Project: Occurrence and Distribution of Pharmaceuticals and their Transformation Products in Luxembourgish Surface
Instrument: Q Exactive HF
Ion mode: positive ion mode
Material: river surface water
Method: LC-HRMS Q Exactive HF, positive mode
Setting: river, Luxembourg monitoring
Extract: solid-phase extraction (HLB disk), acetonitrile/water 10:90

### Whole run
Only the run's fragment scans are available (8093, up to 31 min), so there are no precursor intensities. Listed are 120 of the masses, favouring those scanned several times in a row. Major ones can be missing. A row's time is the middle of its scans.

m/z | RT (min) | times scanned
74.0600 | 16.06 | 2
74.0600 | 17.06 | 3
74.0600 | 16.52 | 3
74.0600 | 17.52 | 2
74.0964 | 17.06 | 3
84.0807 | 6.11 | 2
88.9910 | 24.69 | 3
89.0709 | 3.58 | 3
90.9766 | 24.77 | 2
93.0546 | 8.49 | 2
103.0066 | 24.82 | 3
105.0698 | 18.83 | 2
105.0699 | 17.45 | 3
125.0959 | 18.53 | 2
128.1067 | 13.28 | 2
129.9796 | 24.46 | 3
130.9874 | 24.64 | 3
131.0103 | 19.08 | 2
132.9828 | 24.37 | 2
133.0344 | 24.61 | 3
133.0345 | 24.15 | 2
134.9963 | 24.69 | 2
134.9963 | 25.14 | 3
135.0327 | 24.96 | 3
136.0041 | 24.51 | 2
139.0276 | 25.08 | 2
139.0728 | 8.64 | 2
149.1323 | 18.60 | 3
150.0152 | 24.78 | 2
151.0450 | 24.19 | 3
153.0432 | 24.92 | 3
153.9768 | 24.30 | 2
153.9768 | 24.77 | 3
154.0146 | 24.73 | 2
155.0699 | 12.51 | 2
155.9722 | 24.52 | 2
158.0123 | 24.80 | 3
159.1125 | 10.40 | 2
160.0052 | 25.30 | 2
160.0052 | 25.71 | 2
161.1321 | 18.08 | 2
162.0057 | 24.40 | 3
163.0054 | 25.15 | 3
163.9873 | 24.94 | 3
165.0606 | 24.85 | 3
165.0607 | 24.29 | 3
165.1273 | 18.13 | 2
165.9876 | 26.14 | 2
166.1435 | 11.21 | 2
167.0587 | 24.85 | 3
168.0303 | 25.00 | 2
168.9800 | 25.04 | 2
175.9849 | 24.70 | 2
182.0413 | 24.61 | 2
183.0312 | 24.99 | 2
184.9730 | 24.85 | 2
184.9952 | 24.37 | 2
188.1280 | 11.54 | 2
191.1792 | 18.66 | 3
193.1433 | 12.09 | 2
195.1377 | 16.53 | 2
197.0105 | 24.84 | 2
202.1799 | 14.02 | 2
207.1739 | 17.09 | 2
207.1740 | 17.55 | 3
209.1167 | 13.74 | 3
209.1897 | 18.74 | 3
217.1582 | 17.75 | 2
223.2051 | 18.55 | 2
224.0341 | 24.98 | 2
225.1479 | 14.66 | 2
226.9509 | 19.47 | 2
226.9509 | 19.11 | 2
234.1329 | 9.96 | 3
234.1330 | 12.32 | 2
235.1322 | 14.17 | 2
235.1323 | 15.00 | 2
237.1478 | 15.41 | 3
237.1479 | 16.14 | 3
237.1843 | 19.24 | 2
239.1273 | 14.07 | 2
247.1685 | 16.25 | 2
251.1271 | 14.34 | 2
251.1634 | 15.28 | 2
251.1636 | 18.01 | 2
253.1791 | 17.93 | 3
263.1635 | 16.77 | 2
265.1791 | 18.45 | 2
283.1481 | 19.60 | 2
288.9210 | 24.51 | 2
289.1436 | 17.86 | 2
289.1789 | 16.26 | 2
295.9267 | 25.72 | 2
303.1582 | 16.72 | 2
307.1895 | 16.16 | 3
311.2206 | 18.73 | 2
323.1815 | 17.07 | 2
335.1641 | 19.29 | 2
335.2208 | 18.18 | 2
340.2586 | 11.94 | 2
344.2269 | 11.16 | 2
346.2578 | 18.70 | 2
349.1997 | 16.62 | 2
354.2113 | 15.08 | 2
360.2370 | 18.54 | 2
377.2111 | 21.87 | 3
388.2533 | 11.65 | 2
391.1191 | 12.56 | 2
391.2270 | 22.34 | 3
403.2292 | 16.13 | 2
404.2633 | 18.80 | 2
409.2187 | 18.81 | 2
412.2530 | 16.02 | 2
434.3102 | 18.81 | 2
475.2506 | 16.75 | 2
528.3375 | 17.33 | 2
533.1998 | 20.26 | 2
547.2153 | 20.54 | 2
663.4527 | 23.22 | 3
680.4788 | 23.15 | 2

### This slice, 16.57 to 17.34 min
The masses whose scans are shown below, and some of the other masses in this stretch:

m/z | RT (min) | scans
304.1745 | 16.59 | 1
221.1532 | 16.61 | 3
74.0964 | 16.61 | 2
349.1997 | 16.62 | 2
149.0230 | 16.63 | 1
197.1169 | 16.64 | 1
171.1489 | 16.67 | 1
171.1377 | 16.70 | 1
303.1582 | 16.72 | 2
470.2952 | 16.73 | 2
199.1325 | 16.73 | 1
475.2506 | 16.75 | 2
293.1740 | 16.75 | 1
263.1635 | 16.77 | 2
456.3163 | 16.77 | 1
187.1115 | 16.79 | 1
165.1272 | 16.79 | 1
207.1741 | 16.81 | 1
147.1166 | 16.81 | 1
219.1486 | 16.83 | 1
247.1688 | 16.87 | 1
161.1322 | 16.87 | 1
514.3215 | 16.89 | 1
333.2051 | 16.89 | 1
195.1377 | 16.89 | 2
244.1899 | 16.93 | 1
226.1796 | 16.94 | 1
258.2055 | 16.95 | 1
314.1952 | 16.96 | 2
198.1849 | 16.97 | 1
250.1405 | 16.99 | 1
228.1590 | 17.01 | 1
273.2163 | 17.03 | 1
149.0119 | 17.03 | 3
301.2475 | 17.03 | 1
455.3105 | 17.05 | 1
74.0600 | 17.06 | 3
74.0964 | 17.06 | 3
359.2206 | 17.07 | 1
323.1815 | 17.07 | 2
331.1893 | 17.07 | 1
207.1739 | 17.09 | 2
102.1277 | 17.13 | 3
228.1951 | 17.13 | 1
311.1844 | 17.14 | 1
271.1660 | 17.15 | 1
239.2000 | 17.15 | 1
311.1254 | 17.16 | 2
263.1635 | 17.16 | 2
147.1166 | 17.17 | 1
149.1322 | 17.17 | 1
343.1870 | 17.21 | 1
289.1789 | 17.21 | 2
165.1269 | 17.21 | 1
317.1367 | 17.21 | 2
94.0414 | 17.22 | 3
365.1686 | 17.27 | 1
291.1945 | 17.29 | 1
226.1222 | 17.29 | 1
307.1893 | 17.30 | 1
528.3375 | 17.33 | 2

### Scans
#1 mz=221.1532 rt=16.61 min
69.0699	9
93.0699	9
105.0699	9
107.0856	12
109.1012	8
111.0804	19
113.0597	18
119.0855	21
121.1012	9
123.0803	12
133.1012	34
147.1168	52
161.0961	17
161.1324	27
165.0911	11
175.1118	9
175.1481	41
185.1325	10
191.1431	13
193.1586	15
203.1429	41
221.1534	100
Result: The ion is C14H21O2+.

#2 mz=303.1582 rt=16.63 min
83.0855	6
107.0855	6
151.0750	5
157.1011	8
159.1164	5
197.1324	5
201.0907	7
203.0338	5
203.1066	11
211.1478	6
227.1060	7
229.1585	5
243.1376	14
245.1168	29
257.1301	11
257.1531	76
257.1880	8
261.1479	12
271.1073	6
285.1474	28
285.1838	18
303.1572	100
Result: The ion is C18H23O4+.

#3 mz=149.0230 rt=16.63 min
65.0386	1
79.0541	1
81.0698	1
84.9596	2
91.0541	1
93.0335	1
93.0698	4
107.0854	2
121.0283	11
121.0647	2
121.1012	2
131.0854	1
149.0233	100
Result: The ion is C8H5O3+. May be an in-source fragment.

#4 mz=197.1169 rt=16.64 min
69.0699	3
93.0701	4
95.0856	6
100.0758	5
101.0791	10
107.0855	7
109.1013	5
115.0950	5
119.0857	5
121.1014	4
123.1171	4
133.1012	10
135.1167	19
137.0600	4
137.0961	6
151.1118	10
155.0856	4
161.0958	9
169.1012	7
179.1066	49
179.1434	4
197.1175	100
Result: Tentatively Loliolide, CC1(C)CC(O)CC2(C)OC(=O)C=C12 (C11H16O3, [M+H]+). Likely class: Benzofurans.
Ranked candidates for C11H16O3 [M+H]+: Loliolide, CC1(C)CC(O)CC2(C)OC(=O)C=C12, p=0.66; none of these, p=0.34

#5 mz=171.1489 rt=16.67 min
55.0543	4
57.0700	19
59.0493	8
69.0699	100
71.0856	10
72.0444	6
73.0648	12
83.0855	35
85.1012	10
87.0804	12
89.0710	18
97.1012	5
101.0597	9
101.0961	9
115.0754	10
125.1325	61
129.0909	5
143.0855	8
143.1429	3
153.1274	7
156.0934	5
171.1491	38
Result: Ion C9H19N2O+, likely [M+H]+ of C9H18N2O; structure open.

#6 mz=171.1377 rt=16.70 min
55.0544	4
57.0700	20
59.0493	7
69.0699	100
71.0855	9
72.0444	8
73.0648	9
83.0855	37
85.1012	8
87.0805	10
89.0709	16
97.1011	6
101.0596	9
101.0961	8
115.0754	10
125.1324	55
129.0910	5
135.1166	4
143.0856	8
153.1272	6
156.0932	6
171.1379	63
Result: Ion C10H19O2+, likely [M+H]+ of C10H18O2; structure open.

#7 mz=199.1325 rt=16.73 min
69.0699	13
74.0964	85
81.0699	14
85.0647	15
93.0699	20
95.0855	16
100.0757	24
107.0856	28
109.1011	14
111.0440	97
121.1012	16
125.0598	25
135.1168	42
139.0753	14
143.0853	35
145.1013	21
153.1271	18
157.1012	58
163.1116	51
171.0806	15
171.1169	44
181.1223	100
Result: The ion is C11H19O3+.

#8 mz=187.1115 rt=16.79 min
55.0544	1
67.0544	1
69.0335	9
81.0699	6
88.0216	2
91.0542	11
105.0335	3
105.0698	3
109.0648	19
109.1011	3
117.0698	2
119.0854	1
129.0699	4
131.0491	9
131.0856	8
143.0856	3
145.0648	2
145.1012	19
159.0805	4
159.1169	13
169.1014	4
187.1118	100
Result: The ion is C13H15O+.

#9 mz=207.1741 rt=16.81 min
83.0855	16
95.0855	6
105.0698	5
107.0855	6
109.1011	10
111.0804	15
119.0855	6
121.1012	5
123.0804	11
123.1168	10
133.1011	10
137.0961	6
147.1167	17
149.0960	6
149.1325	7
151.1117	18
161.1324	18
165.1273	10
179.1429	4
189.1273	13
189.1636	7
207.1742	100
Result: The ion is C14H23O+.
Ranked candidates for C14H22O [M+H]+: CC(=O)C(C)=CC1C(C)=CCCC1(C)C, p=0.08; alpha-Irone, CC(=O)C=CC1C(C)=CCC(C)C1(C)C, p=0.05; none of these, p=0.87

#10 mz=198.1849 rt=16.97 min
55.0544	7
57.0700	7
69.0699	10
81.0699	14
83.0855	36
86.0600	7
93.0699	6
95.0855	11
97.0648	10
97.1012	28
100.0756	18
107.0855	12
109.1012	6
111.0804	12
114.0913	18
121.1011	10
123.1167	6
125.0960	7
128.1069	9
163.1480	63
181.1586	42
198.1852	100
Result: Level 3: related to the [M+H-H2O]+ ion of 12-Hydroxy lauric acid, O=C(O)CCCCCCCCCCCO, with +HN -O (-0.9840 Da). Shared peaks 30, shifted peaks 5. That gives C12H24NO+. Most simply O replaced by NH (such as acid to amide), position undetermined.

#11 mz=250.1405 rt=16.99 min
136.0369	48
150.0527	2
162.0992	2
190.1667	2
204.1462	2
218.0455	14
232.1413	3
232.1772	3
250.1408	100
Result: Ion C12H21NNaO3+, likely [M+Na]+ of C12H21NO3; structure open. Another ion of the same compound would help confirm this.

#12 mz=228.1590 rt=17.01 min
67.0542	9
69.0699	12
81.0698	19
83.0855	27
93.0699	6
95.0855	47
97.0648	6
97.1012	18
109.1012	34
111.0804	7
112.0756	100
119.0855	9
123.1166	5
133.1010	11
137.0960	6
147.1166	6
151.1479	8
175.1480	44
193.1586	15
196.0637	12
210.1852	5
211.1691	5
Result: Comes out with scan 11, and the two masses fit one molecule, C12H21NO3, as [M+Na]+ there and [M+H]+ here. So this ion is probably C12H22NO3+.

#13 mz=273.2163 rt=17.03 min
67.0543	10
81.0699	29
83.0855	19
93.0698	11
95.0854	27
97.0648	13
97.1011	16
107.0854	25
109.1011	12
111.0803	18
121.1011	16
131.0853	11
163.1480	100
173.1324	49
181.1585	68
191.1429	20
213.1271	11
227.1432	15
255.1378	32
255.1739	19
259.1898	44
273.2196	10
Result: Ranked ion formulas (unconfirmed): C14H29N2O3+ 0.11. Small ions: 111.0803 C7H11O+, 97.1011 C7H13+, 95.0854 C7H11+, 83.0855 C6H11+, 81.0699 C6H9+.

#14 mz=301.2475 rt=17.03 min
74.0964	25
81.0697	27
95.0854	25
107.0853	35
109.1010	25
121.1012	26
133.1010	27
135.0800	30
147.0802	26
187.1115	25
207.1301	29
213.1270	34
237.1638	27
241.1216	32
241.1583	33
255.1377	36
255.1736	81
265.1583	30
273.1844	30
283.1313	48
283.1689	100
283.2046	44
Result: Small ions: 109.1010 C8H13+, 95.0854 C7H11+, 81.0697 C6H9+, 74.0964 C4H12N+.

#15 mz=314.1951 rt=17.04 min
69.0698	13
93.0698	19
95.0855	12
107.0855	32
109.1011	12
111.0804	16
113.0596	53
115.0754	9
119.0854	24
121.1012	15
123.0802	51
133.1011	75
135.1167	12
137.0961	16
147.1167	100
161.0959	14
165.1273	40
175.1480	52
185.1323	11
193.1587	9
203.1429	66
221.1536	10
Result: Ion formula probably C16H28NO5+.

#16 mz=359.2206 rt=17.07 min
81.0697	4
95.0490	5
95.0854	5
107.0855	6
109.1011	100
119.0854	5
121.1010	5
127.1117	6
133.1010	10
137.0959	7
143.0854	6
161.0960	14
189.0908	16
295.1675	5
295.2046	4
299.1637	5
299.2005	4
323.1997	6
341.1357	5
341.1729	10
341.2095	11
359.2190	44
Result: The ion is C22H31O4+.

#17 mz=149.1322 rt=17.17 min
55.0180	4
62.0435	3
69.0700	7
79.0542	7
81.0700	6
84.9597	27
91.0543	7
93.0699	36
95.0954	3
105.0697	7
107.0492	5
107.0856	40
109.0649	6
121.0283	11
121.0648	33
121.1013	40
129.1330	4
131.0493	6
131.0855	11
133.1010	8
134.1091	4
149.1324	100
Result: The ion is C11H17+.
Ranked candidates for C11H18O [M+H-H2O]+: undeca-2,4,8-trien-6-ol, CC=CC=CC(O)CC=CCC, p=0.07; 3-[(1S)-4-methylcyclohex-3-en-1-yl]but-2-en-1-ol, CC1=CCC(C(C)=CCO)CC1, p=0.05; C=CC(C)=CCCC(C)(O)C=C (in silico), p=0.04; none of these, p=0.84

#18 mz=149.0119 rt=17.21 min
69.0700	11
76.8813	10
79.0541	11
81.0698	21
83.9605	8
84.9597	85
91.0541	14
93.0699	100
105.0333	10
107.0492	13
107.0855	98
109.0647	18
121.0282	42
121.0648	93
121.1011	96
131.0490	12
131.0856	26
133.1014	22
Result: No confident match or formula.

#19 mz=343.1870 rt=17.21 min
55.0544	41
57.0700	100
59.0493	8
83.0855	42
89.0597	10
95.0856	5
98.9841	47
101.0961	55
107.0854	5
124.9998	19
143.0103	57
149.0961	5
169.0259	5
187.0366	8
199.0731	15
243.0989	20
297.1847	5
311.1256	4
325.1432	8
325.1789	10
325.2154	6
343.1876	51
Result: Ion C14H32O7P+, likely [M+H]+ of C14H31O7P; structure open.

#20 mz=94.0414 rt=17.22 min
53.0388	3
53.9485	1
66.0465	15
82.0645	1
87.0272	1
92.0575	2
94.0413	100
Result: Losses from the precursor: CO to 66.0465. Small ions: 53.0388 C4H5+.

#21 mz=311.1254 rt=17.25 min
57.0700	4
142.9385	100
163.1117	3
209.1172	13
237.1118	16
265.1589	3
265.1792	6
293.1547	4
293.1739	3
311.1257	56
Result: The ion is C17H20NaO4+. Another ion of the same compound would help confirm this.

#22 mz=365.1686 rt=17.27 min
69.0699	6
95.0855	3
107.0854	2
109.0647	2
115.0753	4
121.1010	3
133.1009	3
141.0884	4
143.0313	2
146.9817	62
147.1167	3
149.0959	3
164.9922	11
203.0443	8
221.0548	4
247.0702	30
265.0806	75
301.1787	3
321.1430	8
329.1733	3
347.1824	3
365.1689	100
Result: Appears at about the same time as scan 19, and together they fit one molecule, C14H31O7P, as [M+H]+ there and [M+Na]+ here. [M+Na]+ of C14H31O7P, probably bis(2-butoxyethyl) 2-hydroxyethyl phosphate, CCCCOCCOP(=O)(OCCO)OCCOCCCC. Likely class: Organic phosphoric acids and derivatives.
Ranked candidates for C14H31O7P [M+Na]+: bis(2-butoxyethyl) 2-hydroxyethyl phosphate, CCCCOCCOP(=O)(OCCO)OCCOCCCC, p=0.72; none of these, p=0.28

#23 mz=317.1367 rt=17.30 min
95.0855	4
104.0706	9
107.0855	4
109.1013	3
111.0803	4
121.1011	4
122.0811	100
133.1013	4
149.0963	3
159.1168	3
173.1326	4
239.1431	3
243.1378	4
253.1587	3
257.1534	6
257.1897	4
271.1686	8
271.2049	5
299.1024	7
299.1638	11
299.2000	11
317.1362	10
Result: Ion formula probably C16H22NaO5+. Another ion of the same compound would help confirm this. Some main peaks are unassigned, so the spectrum may be mixed.

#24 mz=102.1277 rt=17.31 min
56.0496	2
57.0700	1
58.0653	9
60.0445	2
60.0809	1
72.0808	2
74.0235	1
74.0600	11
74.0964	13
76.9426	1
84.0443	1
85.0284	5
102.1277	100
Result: Tentatively Triethylamine, CCN(CC)CC (C6H15N, [M+H]+).
Ranked candidates for C6H15N [M+H]+: Triethylamine, CCN(CC)CC, p=0.56; none of these, p=0.44

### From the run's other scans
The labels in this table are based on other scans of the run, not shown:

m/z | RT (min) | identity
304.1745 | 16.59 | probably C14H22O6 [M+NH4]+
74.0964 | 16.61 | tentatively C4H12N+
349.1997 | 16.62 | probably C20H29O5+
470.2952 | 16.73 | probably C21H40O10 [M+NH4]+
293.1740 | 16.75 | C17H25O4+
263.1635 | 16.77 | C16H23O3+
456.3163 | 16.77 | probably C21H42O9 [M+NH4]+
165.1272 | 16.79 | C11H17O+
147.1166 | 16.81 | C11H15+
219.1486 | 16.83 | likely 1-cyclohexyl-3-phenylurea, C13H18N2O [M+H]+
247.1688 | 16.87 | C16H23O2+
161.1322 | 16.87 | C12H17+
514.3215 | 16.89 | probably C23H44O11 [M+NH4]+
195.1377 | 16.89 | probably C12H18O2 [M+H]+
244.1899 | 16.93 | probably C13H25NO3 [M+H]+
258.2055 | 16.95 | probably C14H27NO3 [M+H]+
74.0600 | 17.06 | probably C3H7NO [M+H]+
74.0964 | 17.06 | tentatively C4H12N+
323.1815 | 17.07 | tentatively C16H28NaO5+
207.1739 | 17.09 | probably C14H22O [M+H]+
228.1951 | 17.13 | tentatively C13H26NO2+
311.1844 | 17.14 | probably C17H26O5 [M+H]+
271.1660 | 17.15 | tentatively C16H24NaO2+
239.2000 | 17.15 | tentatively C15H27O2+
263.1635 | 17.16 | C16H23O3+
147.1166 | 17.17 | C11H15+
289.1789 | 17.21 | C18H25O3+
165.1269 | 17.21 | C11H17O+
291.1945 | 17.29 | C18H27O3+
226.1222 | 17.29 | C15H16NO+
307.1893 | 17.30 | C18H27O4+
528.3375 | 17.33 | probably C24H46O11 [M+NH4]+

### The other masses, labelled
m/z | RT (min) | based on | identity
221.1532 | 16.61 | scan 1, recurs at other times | C14H21O2+ (perhaps background, or a peak's tail)
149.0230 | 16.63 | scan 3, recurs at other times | probably C8H5O3+ (perhaps background, or a peak's tail)
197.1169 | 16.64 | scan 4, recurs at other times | tentatively Loliolide, C11H16O3 [M+H]+ (perhaps background, or a peak's tail)
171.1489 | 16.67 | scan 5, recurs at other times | probably C9H18N2O [M+H]+ (perhaps background, or a peak's tail)
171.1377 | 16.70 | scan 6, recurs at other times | probably C10H18O2 [M+H]+ (perhaps background, or a peak's tail)
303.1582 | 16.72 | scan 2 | C18H23O4+
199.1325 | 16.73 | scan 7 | C11H19O3+
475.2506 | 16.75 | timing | probably [M+Na]+ of the molecule that gives 470.2952 (C21H40O10)
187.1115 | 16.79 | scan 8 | C13H15O+
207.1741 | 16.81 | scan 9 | C14H23O+
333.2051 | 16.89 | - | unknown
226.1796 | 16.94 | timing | probably [M+H-H2O]+ of the molecule that gives 244.1899 (C13H25NO3)
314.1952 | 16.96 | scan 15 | tentatively C16H28NO5+
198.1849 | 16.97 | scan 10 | C12H24NO+
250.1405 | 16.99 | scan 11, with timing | probably [M+Na]+ of the molecule that gives 228.1590 (C12H21NO3)
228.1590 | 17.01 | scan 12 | probably C12H21NO3 [M+H]+
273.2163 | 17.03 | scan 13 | unknown
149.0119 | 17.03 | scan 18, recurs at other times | unknown (perhaps background, or a peak's tail)
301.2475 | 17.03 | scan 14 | unknown
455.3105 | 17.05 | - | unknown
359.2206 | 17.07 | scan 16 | C22H31O4+
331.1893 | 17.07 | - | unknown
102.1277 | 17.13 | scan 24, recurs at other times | tentatively Triethylamine, C6H15N [M+H]+, usually a lab contaminant (perhaps background, or a peak's tail)
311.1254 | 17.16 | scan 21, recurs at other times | probably C17H20NaO4+ (perhaps background, or a peak's tail)
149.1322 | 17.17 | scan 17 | C11H17+
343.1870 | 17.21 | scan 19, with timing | probably [M+H]+ of the molecule that gives 365.1686 (likely bis(2-butoxyethyl) 2-hydroxyethyl phosphate), usually a lab contaminant
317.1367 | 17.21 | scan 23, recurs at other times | tentatively C16H22NaO5+ (the spectrum may be mixed) (perhaps background, or a peak's tail)
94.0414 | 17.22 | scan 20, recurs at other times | unknown (perhaps background, or a peak's tail)
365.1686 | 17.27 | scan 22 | likely bis(2-butoxyethyl) 2-hydroxyethyl phosphate, C14H31O7P [M+Na]+, usually a lab contaminant

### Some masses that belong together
- At 16.73 min, 2 masses probably come from one molecule, C21H40O10: 470.2952 [M+NH4]+ and 475.2506 [M+Na]+.
- At 16.93 min, 2 masses probably come from one molecule, C13H25NO3: 244.1899 [M+H]+ and 226.1796 [M+H-H2O]+.
- At 17.01 min, 2 masses probably come from one molecule, C12H21NO3: 228.1590 [M+H]+ and 250.1405 [M+Na]+.
- At 17.27 min, 2 masses probably come from one molecule, likely bis(2-butoxyethyl) 2-hydroxyethyl phosphate (C14H31O7P), usually a lab contaminant: 365.1686 [M+Na]+ and 343.1870 [M+H]+.